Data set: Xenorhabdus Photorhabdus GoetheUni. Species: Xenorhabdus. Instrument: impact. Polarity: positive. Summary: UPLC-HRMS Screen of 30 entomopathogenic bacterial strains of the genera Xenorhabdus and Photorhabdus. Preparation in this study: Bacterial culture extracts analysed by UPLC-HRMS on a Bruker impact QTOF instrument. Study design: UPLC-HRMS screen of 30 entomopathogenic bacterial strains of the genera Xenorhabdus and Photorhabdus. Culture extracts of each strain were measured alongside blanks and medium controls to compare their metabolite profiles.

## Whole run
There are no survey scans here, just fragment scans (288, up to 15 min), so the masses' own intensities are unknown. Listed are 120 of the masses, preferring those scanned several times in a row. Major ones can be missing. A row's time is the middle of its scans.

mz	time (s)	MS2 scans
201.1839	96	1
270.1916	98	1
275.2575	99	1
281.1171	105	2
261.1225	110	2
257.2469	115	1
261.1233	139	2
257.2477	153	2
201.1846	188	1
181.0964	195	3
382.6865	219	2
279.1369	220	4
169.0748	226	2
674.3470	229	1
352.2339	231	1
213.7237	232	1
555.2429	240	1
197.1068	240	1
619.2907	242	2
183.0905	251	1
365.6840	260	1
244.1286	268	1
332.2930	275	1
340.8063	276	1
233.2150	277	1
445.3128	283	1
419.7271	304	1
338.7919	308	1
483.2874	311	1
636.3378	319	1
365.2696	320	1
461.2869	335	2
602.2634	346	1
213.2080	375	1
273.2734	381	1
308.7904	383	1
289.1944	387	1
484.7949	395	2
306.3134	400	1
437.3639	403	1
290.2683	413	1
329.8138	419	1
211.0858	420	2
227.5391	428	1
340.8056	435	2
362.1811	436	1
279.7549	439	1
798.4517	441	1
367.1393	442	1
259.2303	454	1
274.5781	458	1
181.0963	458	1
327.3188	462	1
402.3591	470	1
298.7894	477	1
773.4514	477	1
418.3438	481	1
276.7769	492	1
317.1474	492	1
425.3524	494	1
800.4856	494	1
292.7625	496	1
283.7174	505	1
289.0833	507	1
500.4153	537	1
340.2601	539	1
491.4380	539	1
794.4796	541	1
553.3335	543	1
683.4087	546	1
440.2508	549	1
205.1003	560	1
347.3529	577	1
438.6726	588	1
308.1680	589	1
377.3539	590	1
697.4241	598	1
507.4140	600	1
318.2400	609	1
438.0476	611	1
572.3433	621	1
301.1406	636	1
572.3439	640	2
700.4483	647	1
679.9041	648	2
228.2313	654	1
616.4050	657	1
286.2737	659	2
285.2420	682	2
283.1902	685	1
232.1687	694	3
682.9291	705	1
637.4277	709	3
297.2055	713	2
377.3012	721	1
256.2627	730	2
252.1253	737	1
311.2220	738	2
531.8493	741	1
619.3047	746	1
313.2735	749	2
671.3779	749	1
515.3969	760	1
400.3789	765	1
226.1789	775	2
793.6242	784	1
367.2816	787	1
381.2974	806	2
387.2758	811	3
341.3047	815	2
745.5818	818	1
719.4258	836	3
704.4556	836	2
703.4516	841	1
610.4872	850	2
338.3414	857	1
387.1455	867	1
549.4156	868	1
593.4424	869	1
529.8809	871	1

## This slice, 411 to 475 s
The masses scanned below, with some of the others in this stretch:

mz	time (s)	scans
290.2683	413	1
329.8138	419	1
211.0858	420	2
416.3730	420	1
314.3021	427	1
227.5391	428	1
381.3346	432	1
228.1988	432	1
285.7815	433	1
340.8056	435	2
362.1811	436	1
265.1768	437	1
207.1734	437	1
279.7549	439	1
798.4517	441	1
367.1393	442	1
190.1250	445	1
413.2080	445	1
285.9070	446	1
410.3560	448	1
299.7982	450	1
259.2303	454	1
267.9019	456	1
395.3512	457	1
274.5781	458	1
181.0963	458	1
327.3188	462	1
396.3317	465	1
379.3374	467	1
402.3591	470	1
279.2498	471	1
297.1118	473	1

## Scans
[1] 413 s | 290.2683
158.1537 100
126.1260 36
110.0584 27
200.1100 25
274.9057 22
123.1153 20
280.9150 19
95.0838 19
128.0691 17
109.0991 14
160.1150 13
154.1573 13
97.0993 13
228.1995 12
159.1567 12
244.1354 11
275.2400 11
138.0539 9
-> Ion formula probably C16H36NO3+.
Annotated peaks: 95.0838 = C7H11+ | 97.0993 = C7H13+ | 109.0991 = C8H13+ | 123.1153 = C9H15+ | 126.1260 = C8H16N+ | 154.1573 = C10H20N+ | 158.1537 = C9H20NO+

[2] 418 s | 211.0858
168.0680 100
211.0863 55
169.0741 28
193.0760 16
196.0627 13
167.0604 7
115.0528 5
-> Likely formula C13H10N2O ([M+H]+, ion C13H11N2O+).
Annotated peaks: 115.0528 = C9H7+ | 167.0604 = C11H7N2+ | 193.0760 = C13H9N2+ | 211.0863 = C13H11N2O+ (precursor)
Ranked candidates for C13H10N2O [M+H]+: Pyocyanin, C[n+]1c2ccccc2nc2c([O-])cccc21, p=0.30 | 1-Methoxyphenazine, COc1cccc2nc3ccccc3nc12, p=0.17 | 2-Methoxyphenazine, COc1ccc2nc3ccccc3nc2c1, p=0.06 | other, p=0.47

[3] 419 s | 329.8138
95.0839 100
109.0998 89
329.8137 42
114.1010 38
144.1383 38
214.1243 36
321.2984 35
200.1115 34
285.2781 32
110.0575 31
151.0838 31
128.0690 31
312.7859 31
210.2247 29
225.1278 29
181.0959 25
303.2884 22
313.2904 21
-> Mass differences fit NH3 to 312.7859. No confident formula. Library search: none.

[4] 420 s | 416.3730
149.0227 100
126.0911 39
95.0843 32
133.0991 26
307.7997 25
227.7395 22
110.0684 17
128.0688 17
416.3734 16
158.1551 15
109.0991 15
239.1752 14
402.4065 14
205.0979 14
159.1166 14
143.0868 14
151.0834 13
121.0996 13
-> No confident formula. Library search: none.

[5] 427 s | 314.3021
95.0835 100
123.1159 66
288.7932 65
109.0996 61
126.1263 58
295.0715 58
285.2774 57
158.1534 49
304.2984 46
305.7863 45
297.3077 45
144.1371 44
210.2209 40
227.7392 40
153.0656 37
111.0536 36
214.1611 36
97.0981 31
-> Ion formula probably C19H40NO2+. Much of the strong signal is not assigned to this ion.

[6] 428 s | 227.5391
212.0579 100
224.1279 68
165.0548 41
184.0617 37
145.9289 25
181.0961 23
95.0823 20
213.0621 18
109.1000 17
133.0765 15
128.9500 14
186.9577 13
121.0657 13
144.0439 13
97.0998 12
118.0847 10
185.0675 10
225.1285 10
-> No confident formula. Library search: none.

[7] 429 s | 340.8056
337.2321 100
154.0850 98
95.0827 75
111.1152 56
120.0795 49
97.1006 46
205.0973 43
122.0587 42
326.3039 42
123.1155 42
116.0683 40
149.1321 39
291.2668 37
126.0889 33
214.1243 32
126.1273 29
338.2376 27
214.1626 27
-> By mass alone: 126.1273 C8H16N+, 116.0683 C5H10NO2+, 111.1152 C8H15+, 97.1006 C7H13+. No confident formula. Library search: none.

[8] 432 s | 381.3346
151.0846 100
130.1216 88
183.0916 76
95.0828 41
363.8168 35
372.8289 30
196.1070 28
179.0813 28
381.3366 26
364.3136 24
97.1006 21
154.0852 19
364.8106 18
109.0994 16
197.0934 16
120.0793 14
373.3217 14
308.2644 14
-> By mass alone: 97.1006 C7H13+. No confident formula. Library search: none.

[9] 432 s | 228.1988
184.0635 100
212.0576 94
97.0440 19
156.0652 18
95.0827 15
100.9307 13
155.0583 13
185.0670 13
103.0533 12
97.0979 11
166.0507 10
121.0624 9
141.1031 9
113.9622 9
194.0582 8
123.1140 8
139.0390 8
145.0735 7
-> No confident formula. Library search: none.

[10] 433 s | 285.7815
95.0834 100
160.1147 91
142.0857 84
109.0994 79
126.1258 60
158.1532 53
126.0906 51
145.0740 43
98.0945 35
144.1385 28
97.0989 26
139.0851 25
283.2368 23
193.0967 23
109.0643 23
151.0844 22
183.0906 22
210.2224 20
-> No confident formula. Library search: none.

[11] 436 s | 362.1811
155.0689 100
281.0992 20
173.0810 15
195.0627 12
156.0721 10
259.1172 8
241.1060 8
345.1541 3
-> [M+NH4]+ of C16H24O8; best candidate, uncertain: CC1CC(=O)OC(C)CC(=O)OC(C)CC(=O)OC(C)CC(=O)O1. Another ion of the same compound would help confirm this.
Annotated peaks: 155.0689 = C8H11O3+ | 195.0627 = C10H11O4+ | 241.1060 = C12H17O5+ | 259.1172 = C12H19O6+ | 281.0992 = C14H17O6+

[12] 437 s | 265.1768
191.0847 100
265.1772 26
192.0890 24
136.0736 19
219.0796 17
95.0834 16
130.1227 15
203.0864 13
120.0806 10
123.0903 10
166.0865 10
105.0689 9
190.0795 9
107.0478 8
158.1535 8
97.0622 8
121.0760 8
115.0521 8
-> No confident formula. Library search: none.

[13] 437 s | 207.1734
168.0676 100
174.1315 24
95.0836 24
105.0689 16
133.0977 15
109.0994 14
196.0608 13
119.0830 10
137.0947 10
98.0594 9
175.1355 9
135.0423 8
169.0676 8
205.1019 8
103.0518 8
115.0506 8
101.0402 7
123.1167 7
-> Ion formula probably C14H23O+. Much of the strong signal is not assigned to this ion.

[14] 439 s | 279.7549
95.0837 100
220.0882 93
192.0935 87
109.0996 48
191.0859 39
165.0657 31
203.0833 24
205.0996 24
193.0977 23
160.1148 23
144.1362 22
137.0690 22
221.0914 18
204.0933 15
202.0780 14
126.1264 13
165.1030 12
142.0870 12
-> No confident formula. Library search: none.

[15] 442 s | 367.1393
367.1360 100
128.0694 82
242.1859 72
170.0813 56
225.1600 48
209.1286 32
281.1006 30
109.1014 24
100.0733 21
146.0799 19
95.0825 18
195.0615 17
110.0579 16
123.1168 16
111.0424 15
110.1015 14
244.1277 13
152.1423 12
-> By mass alone: 152.1423 C10H18N+, 123.1168 C9H15+, 109.1014 C8H13+. No confident formula. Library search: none.

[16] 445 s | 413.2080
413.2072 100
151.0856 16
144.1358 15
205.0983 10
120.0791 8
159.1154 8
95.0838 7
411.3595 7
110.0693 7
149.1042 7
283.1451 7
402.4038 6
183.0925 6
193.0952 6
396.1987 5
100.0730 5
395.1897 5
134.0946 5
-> No confident formula. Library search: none.

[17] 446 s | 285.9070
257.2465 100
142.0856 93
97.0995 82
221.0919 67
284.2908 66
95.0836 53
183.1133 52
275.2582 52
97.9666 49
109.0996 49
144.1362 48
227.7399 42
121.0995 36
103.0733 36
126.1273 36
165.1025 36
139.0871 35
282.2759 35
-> No confident formula. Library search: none.

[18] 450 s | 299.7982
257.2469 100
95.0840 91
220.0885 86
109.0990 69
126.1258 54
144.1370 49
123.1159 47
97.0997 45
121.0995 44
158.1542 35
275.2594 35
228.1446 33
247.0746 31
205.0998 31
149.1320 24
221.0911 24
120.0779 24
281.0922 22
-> By mass alone: 97.0997 C7H13+. No confident formula. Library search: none.

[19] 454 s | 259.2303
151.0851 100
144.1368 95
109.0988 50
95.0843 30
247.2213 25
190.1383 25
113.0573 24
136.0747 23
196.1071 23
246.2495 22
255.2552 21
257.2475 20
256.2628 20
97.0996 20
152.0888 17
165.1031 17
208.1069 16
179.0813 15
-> No confident formula. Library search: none.

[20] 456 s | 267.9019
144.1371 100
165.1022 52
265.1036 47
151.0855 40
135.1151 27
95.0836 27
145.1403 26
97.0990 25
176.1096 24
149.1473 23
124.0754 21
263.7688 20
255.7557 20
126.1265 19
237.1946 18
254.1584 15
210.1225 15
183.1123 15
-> No confident formula. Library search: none.

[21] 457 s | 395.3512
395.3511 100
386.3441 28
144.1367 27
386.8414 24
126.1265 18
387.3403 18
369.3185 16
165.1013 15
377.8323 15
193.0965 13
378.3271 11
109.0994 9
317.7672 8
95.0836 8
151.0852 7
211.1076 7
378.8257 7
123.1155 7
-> By mass alone: 126.1265 C8H16N+. No confident formula. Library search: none.

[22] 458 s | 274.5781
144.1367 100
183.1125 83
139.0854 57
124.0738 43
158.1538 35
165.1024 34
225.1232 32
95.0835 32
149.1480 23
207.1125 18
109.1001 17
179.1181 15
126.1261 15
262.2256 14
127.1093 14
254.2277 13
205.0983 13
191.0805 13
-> No confident formula. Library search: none.

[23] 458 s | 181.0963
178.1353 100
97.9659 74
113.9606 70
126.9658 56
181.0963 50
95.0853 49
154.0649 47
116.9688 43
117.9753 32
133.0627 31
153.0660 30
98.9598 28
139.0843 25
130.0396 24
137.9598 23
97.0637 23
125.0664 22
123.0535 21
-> Ion formula probably C9H13N2O2+. The call may need more than this one scan. Much of the strong signal is not assigned to this ion.

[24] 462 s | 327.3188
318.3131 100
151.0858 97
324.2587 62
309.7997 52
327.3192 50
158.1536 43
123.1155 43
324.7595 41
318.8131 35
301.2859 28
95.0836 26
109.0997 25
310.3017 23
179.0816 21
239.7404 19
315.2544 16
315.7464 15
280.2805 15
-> No confident formula. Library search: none.

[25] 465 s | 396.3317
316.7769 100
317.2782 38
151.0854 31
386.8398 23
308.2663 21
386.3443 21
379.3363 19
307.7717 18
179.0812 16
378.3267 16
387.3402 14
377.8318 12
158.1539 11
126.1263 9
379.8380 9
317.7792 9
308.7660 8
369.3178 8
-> By mass alone: 158.1539 C9H20NO+, 126.1263 C8H16N+. No confident formula. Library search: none.

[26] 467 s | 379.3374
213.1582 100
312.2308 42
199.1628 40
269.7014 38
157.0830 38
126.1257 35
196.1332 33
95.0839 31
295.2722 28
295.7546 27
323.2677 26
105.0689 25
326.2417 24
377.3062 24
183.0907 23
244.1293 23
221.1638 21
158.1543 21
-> By mass alone: 158.1543 C9H20NO+, 126.1257 C8H16N+. No confident formula. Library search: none.

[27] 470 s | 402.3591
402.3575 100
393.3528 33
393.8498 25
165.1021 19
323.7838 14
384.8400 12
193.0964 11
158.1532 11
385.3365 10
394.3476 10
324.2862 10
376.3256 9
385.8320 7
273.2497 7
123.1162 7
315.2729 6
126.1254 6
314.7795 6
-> By mass alone: 126.1254 C8H16N+, 123.1162 C9H15+. No confident formula. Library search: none.

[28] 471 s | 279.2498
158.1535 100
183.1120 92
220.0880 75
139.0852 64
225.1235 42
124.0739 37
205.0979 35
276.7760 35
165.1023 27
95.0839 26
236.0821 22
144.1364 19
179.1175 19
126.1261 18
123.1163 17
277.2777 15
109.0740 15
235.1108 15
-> By mass alone: 126.1261 C8H16N+. No confident formula. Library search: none.

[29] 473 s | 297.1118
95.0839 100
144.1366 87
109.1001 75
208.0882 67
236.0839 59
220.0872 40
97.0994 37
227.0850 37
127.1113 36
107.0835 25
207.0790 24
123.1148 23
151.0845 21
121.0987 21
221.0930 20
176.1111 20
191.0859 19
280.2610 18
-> Ion formula probably C18H17O4+. A better scan would help confirm this.

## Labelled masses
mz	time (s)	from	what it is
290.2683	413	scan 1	tentatively C16H36NO3+
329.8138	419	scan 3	not assigned
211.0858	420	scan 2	probably C13H10N2O [M+H]+
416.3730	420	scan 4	not assigned
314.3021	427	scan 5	tentatively C19H40NO2+ (the spectrum may be mixed)
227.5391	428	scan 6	not assigned
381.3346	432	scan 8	not assigned
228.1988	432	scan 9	not assigned
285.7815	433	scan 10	not assigned
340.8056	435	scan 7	not assigned
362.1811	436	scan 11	tentatively CC1CC(=O)OC(C)CC(=O)OC(C)CC(=O)OC(C)CC(=O)O1, C16H24O8 [M+NH4]+
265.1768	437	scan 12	not assigned
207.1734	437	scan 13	tentatively C14H23O+ (the spectrum may be mixed)
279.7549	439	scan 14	not assigned
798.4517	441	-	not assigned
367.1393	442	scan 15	not assigned
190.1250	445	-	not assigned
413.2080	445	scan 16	not assigned
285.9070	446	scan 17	not assigned
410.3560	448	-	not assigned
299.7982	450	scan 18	not assigned
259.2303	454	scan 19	not assigned
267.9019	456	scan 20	not assigned
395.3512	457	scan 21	not assigned
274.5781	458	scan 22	not assigned
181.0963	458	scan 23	tentatively C9H13N2O2+ (the spectrum may be mixed)
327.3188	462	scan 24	not assigned
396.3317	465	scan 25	not assigned
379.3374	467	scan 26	not assigned
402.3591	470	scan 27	not assigned
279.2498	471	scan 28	not assigned
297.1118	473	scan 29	tentatively C18H17O4+